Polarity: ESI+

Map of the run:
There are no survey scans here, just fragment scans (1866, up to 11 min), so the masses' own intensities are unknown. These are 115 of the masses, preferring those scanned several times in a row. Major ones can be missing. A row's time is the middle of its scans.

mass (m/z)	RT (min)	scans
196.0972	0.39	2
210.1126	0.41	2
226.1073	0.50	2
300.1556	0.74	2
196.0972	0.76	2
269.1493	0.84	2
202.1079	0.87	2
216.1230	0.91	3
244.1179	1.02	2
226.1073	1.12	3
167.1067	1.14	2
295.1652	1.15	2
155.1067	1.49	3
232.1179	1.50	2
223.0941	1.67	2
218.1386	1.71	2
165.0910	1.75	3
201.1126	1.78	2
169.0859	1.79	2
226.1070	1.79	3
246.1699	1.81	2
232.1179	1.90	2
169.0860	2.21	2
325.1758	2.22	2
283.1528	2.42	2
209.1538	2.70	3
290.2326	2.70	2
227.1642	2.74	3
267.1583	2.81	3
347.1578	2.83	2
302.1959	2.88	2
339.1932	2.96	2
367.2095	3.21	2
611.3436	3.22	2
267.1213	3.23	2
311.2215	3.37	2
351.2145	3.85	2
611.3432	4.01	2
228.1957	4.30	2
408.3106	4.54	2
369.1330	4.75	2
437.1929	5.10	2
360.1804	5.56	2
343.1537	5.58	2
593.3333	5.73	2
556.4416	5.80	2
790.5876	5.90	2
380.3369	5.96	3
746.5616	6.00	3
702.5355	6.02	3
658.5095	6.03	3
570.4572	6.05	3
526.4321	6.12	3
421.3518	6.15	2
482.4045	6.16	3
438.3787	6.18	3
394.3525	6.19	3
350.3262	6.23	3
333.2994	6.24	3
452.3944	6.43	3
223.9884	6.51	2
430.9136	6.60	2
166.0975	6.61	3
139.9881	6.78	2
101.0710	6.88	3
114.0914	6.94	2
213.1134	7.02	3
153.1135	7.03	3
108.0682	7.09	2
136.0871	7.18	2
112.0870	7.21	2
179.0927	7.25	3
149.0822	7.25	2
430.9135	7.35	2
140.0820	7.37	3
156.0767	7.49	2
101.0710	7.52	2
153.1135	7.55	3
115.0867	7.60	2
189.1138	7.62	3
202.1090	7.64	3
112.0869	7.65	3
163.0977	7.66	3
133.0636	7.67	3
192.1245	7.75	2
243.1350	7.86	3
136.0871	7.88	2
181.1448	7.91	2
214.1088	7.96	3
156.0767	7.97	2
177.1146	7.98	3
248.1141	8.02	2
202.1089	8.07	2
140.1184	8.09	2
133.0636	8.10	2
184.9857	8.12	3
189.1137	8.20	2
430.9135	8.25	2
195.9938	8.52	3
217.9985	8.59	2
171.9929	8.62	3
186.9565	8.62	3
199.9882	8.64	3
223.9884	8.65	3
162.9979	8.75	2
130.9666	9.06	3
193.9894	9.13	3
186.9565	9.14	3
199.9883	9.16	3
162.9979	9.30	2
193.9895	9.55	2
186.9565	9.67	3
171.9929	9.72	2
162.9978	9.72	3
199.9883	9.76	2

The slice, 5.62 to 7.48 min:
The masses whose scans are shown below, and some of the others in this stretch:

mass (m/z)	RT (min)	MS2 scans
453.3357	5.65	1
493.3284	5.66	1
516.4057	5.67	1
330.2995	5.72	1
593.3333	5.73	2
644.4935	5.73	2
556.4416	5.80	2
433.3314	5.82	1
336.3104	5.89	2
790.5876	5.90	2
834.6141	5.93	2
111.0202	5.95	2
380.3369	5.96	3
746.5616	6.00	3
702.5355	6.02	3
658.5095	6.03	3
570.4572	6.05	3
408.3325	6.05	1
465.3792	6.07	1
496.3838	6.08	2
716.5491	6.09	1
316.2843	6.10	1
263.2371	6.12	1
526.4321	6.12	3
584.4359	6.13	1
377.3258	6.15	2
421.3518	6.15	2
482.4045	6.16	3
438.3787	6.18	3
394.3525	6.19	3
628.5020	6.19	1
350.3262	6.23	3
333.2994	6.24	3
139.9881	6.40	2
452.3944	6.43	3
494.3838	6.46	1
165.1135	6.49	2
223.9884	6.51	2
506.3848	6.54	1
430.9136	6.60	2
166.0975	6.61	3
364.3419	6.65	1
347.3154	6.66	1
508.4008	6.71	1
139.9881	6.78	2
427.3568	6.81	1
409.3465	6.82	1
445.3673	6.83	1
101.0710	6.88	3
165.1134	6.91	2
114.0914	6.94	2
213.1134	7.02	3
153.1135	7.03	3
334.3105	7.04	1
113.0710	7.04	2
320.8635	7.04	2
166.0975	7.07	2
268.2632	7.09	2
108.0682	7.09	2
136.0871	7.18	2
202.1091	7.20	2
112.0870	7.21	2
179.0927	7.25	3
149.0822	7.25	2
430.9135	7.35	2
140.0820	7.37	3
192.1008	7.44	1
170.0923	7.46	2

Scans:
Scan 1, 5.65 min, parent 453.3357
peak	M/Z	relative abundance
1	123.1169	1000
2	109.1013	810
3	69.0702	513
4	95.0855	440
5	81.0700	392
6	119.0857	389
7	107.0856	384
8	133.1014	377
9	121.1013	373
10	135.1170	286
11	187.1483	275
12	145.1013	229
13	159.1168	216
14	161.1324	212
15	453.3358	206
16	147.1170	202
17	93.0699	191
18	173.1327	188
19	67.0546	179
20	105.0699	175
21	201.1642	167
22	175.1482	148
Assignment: Ion formula C30H45O3+; adduct and structure open. Class: Prenol lipids.
Annotated peaks: 67.0546: C5H7+; 69.0702: C5H9+; 81.0700: C6H9+; 93.0699: C7H9+; 95.0855: C7H11+; 105.0699: C8H9+; 107.0856: C8H11+; 109.1013: C8H13+; 119.0857: C9H11+; 121.1013: C9H13+; 123.1169: C9H15+; 133.1014: C10H13+; 135.1170: C10H15+; 145.1013: C11H13+; 147.1170: C11H15+; 159.1168: C12H15+; 161.1324: C12H17+; 173.1327: C13H17+; 175.1482: C13H19+; 187.1483: C14H19+; 201.1642: C15H21+; 453.3358: C30H45O3+ precursor

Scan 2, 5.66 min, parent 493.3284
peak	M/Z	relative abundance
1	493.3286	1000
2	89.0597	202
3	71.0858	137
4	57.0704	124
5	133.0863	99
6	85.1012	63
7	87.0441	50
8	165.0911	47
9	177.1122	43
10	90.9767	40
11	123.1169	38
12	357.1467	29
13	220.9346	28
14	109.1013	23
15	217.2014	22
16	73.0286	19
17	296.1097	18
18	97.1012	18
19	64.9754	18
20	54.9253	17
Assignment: Ion C30H46NaO4+, likely [M+Na]+ of C30H46O4; structure open. A better scan would help confirm this.
Structure candidates for C30H46O4 [M+Na]+, most likely first: enoxolone, CC1(C(=O)O)CCC2(C)CCC3(C)C(=CC(=O)C4C5(C)CCC(O)C(C)(C)C5CCC43C)C2C1 0.25; 7-Oxo-ganoderic acid Z, CC(=CCCC(C)C1CCC2(C)C3=C(CCC12C)C1(C)CCC(O)C(C)(C)C1CC3=O)C(=O)O 0.14; C=C(C)C1CCC2(C(=O)O)CCC3(C)C(CCC4C5(C)CCC(=O)C(C)(C)C5C(O)CC43C)C12 0.05; something else 0.56
Annotated peaks: 57.0704: C4H9+; 71.0858: C5H11+; 73.0286: C3H5O2+; 85.1012: C6H13+; 87.0441: C4H7O2+; 97.1012: C7H13+; 109.1013: C8H13+; 123.1169: C9H15+; 165.0911: C10H13O2+; 493.3286: C30H46NaO4+ precursor

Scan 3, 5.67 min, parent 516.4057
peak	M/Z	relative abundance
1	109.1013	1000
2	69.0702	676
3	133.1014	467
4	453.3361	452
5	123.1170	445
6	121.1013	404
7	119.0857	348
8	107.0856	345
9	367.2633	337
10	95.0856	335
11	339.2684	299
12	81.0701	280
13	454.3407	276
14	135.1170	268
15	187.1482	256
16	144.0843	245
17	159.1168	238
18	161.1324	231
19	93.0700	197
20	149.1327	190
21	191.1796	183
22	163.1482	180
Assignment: Ion C32H54NO4+, likely [M+NH4]+ of C32H50O4; structure open.
Annotated peaks: 69.0702: C5H9+; 81.0701: C6H9+; 93.0700: C7H9+; 95.0856: C7H11+; 107.0856: C8H11+; 109.1013: C8H13+; 119.0857: C9H11+; 121.1013: C9H13+; 123.1170: C9H15+; 133.1014: C10H13+; 135.1170: C10H15+; 149.1327: C11H17+; 159.1168: C12H15+; 161.1324: C12H17+; 163.1482: C12H19+; 187.1482: C14H19+; 191.1796: C14H23+; 339.2684: C24H35O+ (C8H19NO3 lost); 453.3361: C30H45O3+

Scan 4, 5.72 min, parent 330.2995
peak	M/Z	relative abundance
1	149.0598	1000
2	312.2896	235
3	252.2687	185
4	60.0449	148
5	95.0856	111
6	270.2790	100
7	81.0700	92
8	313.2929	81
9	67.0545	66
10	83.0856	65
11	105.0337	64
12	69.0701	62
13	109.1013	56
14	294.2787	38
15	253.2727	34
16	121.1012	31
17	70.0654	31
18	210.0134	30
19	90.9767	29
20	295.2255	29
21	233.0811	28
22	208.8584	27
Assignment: Ion formula C19H40NO3+; adduct and structure open.

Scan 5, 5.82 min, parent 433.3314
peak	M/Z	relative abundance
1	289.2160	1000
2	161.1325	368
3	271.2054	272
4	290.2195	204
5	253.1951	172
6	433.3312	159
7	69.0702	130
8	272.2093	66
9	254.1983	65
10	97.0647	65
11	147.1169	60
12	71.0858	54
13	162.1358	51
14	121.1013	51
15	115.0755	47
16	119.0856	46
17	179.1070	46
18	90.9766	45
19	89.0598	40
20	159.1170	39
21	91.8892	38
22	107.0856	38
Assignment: Ion C27H45O4+, likely [M+H]+ of C27H44O4; structure open.
Structure candidates for C27H44O4 [M+H]+, most likely first: Gitogenin, CC1CCC2(OC1)OC1CC3C4CCC5CC(O)C(O)CC5(C)C4CCC3(C)C1C2C 0.18; CC1CCC2(OC1)OC1CC3C4CCC5C(O)C(O)CCC5(C)C4CCC3(C)C1C2C 0.09; 5beta-spirostan-1beta,3alpha-diol, CC1CCC2(OC1)OC1CC3C4CCC5CC(O)CC(O)C5(C)C4CCC3(C)C1C2C 0.05; Chlorogenin, CC1CCC2(OC1)OC1CC3C4CC(O)C5CC(O)CCC5(C)C4CCC3(C)C1C2C 0.04; CC1CCC2(OC1)OC1CC3C4CCC5CCCCC5(C)C4C(O)C(O)C3(C)C1C2C 0.03; something else 0.61
Annotated peaks: 69.0702: C5H9+; 71.0858: C5H11+; 97.0647: C6H9O+; 115.0755: C6H11O2+; 119.0856: C9H11+; 121.1013: C9H13+; 147.1169: C11H15+; 161.1325: C12H17+; 179.1070: C11H15O2+; 271.2054: C19H27O+ (C8H18O3 lost); 289.2160: C19H29O2+ (C8H16O2 lost); 433.3312: C27H45O4+ precursor

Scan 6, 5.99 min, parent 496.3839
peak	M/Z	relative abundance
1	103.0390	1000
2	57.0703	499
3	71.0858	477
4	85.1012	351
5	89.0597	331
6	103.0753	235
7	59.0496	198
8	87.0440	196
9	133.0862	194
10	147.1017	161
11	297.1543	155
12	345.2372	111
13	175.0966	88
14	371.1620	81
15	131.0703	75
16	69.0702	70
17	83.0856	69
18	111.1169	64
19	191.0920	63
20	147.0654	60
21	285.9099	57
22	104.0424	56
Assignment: [M+NH4]+ of C25H50O8; a weak lead is CCCCCCCCCCCCCOCCOCCOCCOCCOCCOCC(=O)O or something close to it. Class: Carboxylic acids and derivatives.
Annotated peaks: 57.0703: C4H9+; 59.0496: C3H7O+; 69.0702: C5H9+; 71.0858: C5H11+; 83.0856: C6H11+; 85.1012: C6H13+; 87.0440: C4H7O2+; 89.0597: C4H9O2+; 103.0390: C4H7O3+; 103.0753: C5H11O2+; 111.1169: C8H15+; 131.0703: C6H11O3+; 133.0862: C6H13O3+; 147.0654: C6H11O4+; 147.1017: C7H15O3+; 175.0966: C8H15O4+; 191.0920: C8H15O5+; 297.1543: C12H25O8+ (C13H29N lost)

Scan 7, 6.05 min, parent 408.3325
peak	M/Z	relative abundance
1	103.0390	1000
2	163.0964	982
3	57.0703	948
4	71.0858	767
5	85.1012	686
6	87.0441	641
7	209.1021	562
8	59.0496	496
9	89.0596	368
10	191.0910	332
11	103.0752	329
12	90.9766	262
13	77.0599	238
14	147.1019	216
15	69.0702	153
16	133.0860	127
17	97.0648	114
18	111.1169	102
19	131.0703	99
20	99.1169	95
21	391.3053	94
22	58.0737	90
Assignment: Ion C21H46NO6+, likely [M+NH4]+ of C21H42O6; structure open. Class: Carboxylic acids and derivatives.
Annotated peaks: 57.0703: C4H9+; 59.0496: C3H7O+; 69.0702: C5H9+; 71.0858: C5H11+; 77.0599: C3H9O2+; 85.1012: C6H13+; 87.0441: C4H7O2+; 97.0648: C6H9O+; 99.1169: C7H15+; 103.0390: C4H7O3+; 103.0752: C5H11O2+; 111.1169: C8H15+; 131.0703: C6H11O3+; 147.1019: C7H15O3+; 163.0964: C7H15O4+; 191.0910: C8H15O5+; 209.1021: C8H17O6+ (C13H29N lost); 391.3053: C21H43O6+ (NH3 lost)

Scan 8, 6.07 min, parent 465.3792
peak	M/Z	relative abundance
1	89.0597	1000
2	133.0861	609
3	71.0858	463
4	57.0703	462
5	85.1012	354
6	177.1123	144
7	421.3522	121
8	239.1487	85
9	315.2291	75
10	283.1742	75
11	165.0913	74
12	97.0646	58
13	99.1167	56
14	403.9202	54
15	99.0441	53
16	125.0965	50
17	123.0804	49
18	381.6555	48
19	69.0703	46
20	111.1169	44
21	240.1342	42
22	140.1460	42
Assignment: Ion C25H53O7+, likely [M+H]+ of C25H52O7; structure open. Class: Organooxygen compounds.
Annotated peaks: 57.0703: C4H9+; 69.0703: C5H9+; 71.0858: C5H11+; 85.1012: C6H13+; 97.0646: C6H9O+; 99.0441: C5H7O2+; 99.1167: C7H15+; 111.1169: C8H15+; 123.0804: C8H11O+; 125.0965: C8H13O+; 165.0913: C10H13O2+; 239.1487: C10H23O6+; 421.3522: C23H49O6+ (C2H4O lost)

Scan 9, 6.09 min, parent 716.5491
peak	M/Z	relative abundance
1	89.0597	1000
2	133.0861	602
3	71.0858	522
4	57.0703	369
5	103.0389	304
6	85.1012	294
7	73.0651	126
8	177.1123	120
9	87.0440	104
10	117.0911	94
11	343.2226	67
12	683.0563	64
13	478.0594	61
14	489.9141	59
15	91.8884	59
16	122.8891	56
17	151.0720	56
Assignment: [M+NH4]+ of C36H74O12; a weak lead is CCCCCCCCCCCCCCOCCOCCOCCOCCOCCOCCOCCOCCOCCOCCOCCO or something close to it. Class: Organooxygen compounds.
Annotated peaks: 57.0703: C4H9+; 71.0858: C5H11+; 73.0651: C4H9O+; 85.1012: C6H13+; 87.0440: C4H7O2+; 89.0597: C4H9O2+; 103.0389: C4H7O3+; 117.0911: C6H13O2+; 133.0861: C6H13O3+; 177.1123: C8H17O4+

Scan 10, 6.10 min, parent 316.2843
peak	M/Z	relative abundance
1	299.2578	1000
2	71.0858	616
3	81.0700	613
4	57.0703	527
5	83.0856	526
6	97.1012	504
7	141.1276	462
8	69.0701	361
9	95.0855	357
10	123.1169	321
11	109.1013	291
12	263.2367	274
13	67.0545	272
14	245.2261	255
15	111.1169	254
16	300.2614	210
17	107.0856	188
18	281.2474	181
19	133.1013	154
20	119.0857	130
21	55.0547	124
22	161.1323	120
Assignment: Ion formula C18H38NO3+; adduct and structure open. Class: Fatty Acyls.
Annotated peaks: 55.0547: C4H7+; 57.0703: C4H9+; 67.0545: C5H7+; 69.0701: C5H9+; 71.0858: C5H11+; 81.0700: C6H9+; 83.0856: C6H11+; 95.0855: C7H11+; 97.1012: C7H13+; 107.0856: C8H11+; 109.1013: C8H13+; 111.1169: C8H15+; 119.0857: C9H11+; 123.1169: C9H15+; 133.1013: C10H13+; 141.1276: C9H17O+ (C9H21NO2 lost); 161.1323: C12H17+; 245.2261: C18H29+; 263.2367: C18H31O+ (2 H2O + NH3 lost); 281.2474: C18H33O2+ (H2O + NH3 lost); 299.2578: C18H35O3+ (NH3 lost)

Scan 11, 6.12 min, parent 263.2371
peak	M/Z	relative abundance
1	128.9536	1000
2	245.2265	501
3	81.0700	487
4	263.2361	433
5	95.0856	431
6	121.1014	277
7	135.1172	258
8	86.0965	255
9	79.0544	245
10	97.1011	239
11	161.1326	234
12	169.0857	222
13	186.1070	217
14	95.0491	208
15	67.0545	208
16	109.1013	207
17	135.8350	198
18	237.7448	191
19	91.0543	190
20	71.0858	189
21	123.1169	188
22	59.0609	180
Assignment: Neutral losses: H2O to 245.2265. Small ions: 161.1326 C12H17+, 135.1172 C10H15+, 123.1169 C9H15+, 121.1014 C9H13+, 109.1013 C8H13+, 97.1011 C7H13+, 95.0856 C7H11+, 95.0491 C6H7O+, 91.0543 C7H7+, 81.0700 C6H9+, 79.0544 C6H7+, 71.0858 C5H11+, 67.0545 C5H7+, 59.0609 C2H7N2+.

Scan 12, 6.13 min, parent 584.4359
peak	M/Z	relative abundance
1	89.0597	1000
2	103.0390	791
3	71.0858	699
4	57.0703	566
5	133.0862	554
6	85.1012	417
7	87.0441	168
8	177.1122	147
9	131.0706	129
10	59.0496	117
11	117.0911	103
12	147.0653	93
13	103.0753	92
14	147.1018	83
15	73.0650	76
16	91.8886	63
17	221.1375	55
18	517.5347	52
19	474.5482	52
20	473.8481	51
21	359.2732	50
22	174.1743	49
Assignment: Ion C29H62NO10+, likely [M+NH4]+ of C29H58O10; structure open. Class: Carboxylic acids and derivatives.
Structure candidates for C29H58O10 [M+NH4]+, most likely first: CCCCCCCCCCCCCOCCOCCOCCOCCOCCOCCOCCOCC(=O)O 0.50; something else 0.50
Annotated peaks: 57.0703: C4H9+; 59.0496: C3H7O+; 71.0858: C5H11+; 73.0650: C4H9O+; 85.1012: C6H13+; 87.0441: C4H7O2+; 89.0597: C4H9O2+; 103.0390: C4H7O3+; 103.0753: C5H11O2+; 117.0911: C6H13O2+; 131.0706: C6H11O3+; 133.0862: C6H13O3+; 147.0653: C6H11O4+; 147.1018: C7H15O3+; 177.1122: C8H17O4+

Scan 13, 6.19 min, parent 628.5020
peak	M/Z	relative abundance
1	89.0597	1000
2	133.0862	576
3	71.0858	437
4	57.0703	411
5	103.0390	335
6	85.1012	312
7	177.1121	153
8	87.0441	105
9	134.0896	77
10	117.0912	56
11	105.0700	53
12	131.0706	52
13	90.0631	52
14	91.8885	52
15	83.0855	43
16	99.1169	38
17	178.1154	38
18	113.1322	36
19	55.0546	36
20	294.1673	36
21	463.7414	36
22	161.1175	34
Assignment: Level 3: related to the [M+NH4]+ ion of Polidocanol, CCCCCCCCCCCCOCCOCCOCCOCCOCCOCCOCCOCCOCCO, with +C2H4 (+28.0313 Da). (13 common, 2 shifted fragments) That gives C32H66O10 ([M+NH4]+). The formula is firmer than the structure.
Annotated peaks: 55.0546: C4H7+; 57.0703: C4H9+; 71.0858: C5H11+; 83.0855: C6H11+; 85.1012: C6H13+; 87.0441: C4H7O2+; 89.0597: C4H9O2+; 99.1169: C7H15+; 113.1322: C8H17+; 117.0912: C6H13O2+; 131.0706: C6H11O3+; 133.0862: C6H13O3+; 161.1175: C8H17O3+; 177.1121: C8H17O4+

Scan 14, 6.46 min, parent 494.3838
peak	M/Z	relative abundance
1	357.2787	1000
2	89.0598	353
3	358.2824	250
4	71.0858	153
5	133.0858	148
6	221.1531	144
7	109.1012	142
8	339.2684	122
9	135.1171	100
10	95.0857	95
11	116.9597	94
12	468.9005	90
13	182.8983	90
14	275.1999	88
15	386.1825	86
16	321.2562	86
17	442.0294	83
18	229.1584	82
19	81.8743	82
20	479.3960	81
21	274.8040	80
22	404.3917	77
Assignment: Tentative composition C29H52NO5+. A better scan would help confirm this. Some main peaks are unassigned, so the spectrum may be mixed.

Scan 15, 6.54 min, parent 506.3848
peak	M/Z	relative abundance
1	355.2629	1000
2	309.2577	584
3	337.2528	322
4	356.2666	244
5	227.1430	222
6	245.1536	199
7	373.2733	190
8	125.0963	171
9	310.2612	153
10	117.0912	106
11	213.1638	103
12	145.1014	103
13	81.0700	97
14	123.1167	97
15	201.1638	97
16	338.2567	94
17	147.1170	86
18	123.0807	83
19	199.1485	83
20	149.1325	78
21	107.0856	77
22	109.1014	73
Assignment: Tentative composition C30H52NO5+. Some main peaks are unassigned, so the spectrum may be mixed.

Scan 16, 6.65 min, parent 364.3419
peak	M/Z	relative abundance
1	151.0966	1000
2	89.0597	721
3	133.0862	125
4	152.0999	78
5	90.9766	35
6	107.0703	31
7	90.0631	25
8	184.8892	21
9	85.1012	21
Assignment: [M+NH4]+ of C20H42O4; a weak lead is 2-[2-(2-tetradecoxyethoxy)ethoxy]ethanol, CCCCCCCCCCCCCCOCCOCCOCCO or something close to it. Class: Organooxygen compounds.
Annotated peaks: 151.0966: C6H15O4+

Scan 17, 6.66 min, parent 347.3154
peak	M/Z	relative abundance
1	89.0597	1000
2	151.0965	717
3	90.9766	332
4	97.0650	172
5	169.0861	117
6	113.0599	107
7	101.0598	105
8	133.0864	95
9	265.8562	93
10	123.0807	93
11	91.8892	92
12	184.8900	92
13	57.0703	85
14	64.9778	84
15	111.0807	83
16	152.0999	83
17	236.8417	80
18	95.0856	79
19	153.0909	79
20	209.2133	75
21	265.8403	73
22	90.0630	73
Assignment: Appears at about the same time as scan 16, and the two masses fit one molecule, C20H42O4, as [M+NH4]+ there and [M+H]+ here. The ion is then C20H43O4+.
Structure candidates for C20H42O4 [M+H]+, most likely first: 2-[2-(2-tetradecoxyethoxy)ethoxy]ethanol, CCCCCCCCCCCCCCOCCOCCOCCO 0.43; 2-[2-(2-tetradecan-2-yloxyethoxy)ethoxy]ethanol, CCCCCCCCCCCCC(C)OCCOCCOCCO 0.04; 2-[2-(2-tetradecan-7-yloxyethoxy)ethoxy]ethanol, CCCCCCCC(CCCCCC)OCCOCCOCCO 0.03; something else 0.50
Annotated peaks: 57.0703: C4H9+; 95.0856: C7H11+; 97.0650: C6H9O+; 101.0598: C5H9O2+; 111.0807: C7H11O+; 113.0599: C6H9O2+; 123.0807: C8H11O+; 151.0965: C6H15O4+ (C14H28 lost)

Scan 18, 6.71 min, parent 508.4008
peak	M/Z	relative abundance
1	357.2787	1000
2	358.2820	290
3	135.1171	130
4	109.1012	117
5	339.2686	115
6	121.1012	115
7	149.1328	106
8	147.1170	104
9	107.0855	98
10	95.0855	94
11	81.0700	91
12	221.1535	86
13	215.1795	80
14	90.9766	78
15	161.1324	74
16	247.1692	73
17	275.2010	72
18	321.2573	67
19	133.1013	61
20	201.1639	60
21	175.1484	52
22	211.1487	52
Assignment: Ion C30H54NO5+, likely [M+NH4]+ of C30H50O5; structure open. Some main peaks are unassigned, so the spectrum may be mixed.

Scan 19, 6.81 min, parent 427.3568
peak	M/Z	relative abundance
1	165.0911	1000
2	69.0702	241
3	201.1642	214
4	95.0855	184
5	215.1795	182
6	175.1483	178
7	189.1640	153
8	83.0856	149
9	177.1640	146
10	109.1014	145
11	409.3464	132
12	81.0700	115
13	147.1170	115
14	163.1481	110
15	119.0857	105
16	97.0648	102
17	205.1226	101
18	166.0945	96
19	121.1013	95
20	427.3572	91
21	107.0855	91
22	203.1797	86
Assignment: Tentative composition C29H47O2+.
Structure candidates for C29H46O2 [M+H]+, most likely first: CC(C)=CCCC(C)=CCCC(C)CCCC1(C)CCc2c(C)c(O)c(C)c(C)c2O1 0.44; something else 0.56
Annotated peaks: 69.0702: C5H9+; 81.0700: C6H9+; 83.0856: C6H11+; 95.0855: C7H11+; 97.0648: C6H9O+; 107.0855: C8H11+; 109.1014: C8H13+; 119.0857: C9H11+; 121.1013: C9H13+; 147.1170: C11H15+; 163.1481: C12H19+; 165.0911: C10H13O2+; 175.1483: C13H19+; 177.1640: C13H21+; 189.1640: C14H21+; 201.1642: C15H21+; 203.1797: C15H23+; 205.1226: C13H17O2+; 215.1795: C16H23+; 409.3464: C29H45O+ (H2O lost); 427.3572: C29H47O2+ precursor

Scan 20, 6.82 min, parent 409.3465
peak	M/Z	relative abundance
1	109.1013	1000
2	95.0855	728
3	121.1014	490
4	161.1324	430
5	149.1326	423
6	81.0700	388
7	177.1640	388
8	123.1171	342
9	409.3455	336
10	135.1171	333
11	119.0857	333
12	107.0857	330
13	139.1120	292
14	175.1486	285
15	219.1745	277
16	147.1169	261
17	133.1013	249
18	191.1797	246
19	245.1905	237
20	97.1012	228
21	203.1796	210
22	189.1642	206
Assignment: Ion formula C29H45O+; adduct and structure open.
Annotated peaks: 81.0700: C6H9+; 95.0855: C7H11+; 97.1012: C7H13+; 107.0857: C8H11+; 109.1013: C8H13+; 119.0857: C9H11+; 121.1014: C9H13+; 123.1171: C9H15+; 133.1013: C10H13+; 135.1171: C10H15+; 139.1120: C9H15O+; 147.1169: C11H15+; 149.1326: C11H17+; 161.1324: C12H17+; 175.1486: C13H19+; 177.1640: C13H21+; 189.1642: C14H21+; 191.1797: C14H23+; 203.1796: C15H23+; 219.1745: C15H23O+ (C14H22 lost); 245.1905: C17H25O+ (C12H20 lost); 409.3455: C29H45O+ precursor

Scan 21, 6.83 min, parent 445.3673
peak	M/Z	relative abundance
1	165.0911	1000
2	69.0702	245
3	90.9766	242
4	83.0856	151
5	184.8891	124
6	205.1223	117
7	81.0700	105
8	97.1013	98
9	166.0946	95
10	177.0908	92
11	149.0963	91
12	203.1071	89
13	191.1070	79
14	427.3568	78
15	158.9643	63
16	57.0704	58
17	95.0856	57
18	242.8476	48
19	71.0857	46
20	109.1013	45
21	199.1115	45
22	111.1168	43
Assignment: Ion formula C29H49O3+; adduct and structure open. Class: Prenol lipids.
Annotated peaks: 57.0704: C4H9+; 69.0702: C5H9+; 71.0857: C5H11+; 81.0700: C6H9+; 83.0856: C6H11+; 95.0856: C7H11+; 97.1013: C7H13+; 109.1013: C8H13+; 111.1168: C8H15+; 149.0963: C10H13O+; 165.0911: C10H13O2+; 177.0908: C11H13O2+; 191.1070: C12H15O2+; 199.1115: C14H15O+; 203.1071: C13H15O2+; 205.1223: C13H17O2+; 427.3568: C29H47O2+ (H2O lost)

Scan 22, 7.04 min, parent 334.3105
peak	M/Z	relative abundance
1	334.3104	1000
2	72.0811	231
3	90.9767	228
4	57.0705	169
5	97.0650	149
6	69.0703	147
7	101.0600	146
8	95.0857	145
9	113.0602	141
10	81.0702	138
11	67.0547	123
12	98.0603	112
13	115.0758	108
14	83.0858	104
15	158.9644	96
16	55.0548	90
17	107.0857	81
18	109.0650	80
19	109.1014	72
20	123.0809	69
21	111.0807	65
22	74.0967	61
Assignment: Ion formula C22H40NO+; adduct and structure open. A better scan would help confirm this.
Annotated peaks: 55.0548: C4H7+; 57.0705: C4H9+; 67.0547: C5H7+; 69.0703: C5H9+; 72.0811: C4H10N+; 74.0967: C4H12N+; 81.0702: C6H9+; 83.0858: C6H11+; 95.0857: C7H11+; 97.0650: C6H9O+; 98.0603: C5H8NO+; 107.0857: C8H11+; 109.0650: C7H9O+; 109.1014: C8H13+; 111.0807: C7H11O+; 123.0809: C8H11O+; 334.3104: C22H40NO+ precursor

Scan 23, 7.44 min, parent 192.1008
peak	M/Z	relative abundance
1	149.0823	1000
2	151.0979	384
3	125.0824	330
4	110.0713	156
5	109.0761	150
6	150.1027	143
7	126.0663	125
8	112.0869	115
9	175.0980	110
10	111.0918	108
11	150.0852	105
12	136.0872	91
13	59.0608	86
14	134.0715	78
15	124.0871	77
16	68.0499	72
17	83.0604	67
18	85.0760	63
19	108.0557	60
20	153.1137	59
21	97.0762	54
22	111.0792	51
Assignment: Small ions: 151.0979 C7H11N4+, 150.1027 C8H12N3+, 149.0823 C7H9N4+, 136.0872 C7H10N3+, 134.0715 C7H8N3+, 126.0663 C5H8N3O+, 125.0824 C5H9N4+, 124.0871 C6H10N3+, 112.0869 C5H10N3+, 111.0918 C6H11N2+, 97.0762 C5H9N2+, 85.0760 C4H9N2+, 83.0604 C4H7N2+, 68.0499 C4H6N+, 59.0608 C2H7N2+.

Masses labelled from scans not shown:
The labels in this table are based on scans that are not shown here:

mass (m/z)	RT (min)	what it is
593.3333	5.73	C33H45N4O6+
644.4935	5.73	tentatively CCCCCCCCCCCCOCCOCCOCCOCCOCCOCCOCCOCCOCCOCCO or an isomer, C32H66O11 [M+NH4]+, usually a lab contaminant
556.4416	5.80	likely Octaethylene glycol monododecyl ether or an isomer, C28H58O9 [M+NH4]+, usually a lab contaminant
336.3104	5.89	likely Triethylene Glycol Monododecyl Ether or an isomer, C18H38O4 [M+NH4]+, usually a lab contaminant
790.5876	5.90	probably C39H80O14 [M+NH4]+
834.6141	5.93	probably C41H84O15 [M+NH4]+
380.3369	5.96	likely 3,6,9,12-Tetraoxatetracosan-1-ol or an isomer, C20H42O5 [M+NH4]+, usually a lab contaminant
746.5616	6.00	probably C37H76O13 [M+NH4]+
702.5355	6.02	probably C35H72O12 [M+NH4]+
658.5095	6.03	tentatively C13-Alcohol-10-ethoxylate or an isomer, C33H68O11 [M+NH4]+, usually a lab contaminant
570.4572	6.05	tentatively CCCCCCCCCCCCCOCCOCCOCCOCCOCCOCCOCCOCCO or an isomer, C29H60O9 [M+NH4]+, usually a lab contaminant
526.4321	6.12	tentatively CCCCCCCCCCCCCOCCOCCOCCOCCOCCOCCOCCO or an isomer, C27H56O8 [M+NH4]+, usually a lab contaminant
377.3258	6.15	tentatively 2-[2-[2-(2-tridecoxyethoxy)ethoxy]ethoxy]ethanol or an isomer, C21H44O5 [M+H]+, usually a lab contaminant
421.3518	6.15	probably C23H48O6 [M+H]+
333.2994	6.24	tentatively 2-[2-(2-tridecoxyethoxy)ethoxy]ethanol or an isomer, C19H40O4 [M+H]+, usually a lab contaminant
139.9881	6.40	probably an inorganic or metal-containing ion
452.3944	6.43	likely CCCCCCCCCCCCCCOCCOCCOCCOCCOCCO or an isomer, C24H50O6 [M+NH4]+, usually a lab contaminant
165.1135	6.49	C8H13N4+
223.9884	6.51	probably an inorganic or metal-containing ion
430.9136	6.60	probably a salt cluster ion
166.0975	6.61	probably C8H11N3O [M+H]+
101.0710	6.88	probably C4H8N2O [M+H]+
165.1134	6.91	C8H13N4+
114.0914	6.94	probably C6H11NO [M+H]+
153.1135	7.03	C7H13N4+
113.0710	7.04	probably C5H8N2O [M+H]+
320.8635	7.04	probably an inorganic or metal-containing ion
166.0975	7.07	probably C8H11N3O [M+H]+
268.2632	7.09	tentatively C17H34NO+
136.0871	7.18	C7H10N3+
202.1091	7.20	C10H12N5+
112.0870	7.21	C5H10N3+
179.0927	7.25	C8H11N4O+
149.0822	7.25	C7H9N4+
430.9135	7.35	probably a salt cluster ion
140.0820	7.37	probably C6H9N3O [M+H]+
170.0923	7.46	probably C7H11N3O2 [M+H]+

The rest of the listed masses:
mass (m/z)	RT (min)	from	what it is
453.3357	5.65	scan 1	C30H45O3+
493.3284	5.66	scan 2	probably C30H46O4 [M+Na]+
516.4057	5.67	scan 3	probably C32H50O4 [M+NH4]+
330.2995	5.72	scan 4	probably C19H40NO3+
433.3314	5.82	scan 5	probably C27H44O4 [M+H]+
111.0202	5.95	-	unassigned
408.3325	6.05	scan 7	probably C21H42O6 [M+NH4]+, in a PEG-type series, so probably a contaminant
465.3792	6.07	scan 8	probably C25H52O7 [M+H]+
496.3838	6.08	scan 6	tentatively CCCCCCCCCCCCCOCCOCCOCCOCCOCCOCC(=O)O or an isomer, C25H50O8 [M+NH4]+, usually a lab contaminant
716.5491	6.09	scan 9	tentatively CCCCCCCCCCCCCCOCCOCCOCCOCCOCCOCCOCCOCCOCCOCCOCCO or an isomer, C36H74O12 [M+NH4]+, usually a lab contaminant
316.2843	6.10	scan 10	C18H38NO3+
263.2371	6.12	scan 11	unassigned
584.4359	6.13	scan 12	probably C29H58O10 [M+NH4]+, in a PEG-type series, so probably a contaminant
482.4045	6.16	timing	probably [M+NH4]+ of the molecule that gives 465.3792 (C25H52O7)
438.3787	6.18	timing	probably [M+NH4]+ of the molecule that gives 421.3518 (C23H48O6)
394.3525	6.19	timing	probably [M+NH4]+ of the molecule that gives 377.3258 (C21H44O5), usually a lab contaminant
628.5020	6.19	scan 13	probably C32H66O10 [M+NH4]+
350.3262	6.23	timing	probably [M+NH4]+ of the molecule that gives 333.2994 (tentatively 2-[2-(2-tridecoxyethoxy)ethoxy]ethanol or an isomer), usually a lab contaminant
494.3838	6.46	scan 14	tentatively C29H52NO5+ (the spectrum may be mixed)
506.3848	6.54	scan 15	tentatively C30H52NO5+ (the spectrum may be mixed)
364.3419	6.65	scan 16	tentatively 2-[2-(2-tetradecoxyethoxy)ethoxy]ethanol or an isomer, C20H42O4 [M+NH4]+, usually a lab contaminant
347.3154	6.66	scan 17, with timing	probably [M+H]+ of the molecule that gives 364.3419 (tentatively 2-[2-(2-tetradecoxyethoxy)ethoxy]ethanol or an isomer), usually a lab contaminant
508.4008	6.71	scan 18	probably C30H50O5 [M+NH4]+ (the spectrum may be mixed)
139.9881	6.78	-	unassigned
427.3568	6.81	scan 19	tentatively C29H47O2+
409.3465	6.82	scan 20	C29H45O+
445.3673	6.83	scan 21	C29H49O3+
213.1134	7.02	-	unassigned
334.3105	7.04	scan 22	probably C22H40NO+
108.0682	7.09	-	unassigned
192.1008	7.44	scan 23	unassigned

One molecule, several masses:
- At 6.07 min, 2 masses probably come from one molecule, C25H52O7: 465.3792 [M+H]+ and 482.4045 [M+NH4]+.
- At 6.15 min, 2 masses probably come from one molecule, tentatively 2-[2-[2-(2-tridecoxyethoxy)ethoxy]ethoxy]ethanol or an isomer (C21H44O5), usually a lab contaminant: 377.3258 [M+H]+ and 394.3525 [M+NH4]+.
- At 6.15 min, 2 masses probably come from one molecule, C23H48O6: 421.3518 [M+H]+ and 438.3787 [M+NH4]+.
- At 6.24 min, 2 masses probably come from one molecule, tentatively 2-[2-(2-tridecoxyethoxy)ethoxy]ethanol or an isomer (C19H40O4), usually a lab contaminant: 333.2994 [M+H]+ and 350.3262 [M+NH4]+.
- At 6.65 min, 2 masses probably come from one molecule, tentatively 2-[2-(2-tetradecoxyethoxy)ethoxy]ethanol or an isomer (C20H42O4), usually a lab contaminant: 364.3419 [M+NH4]+ and 347.3154 [M+H]+.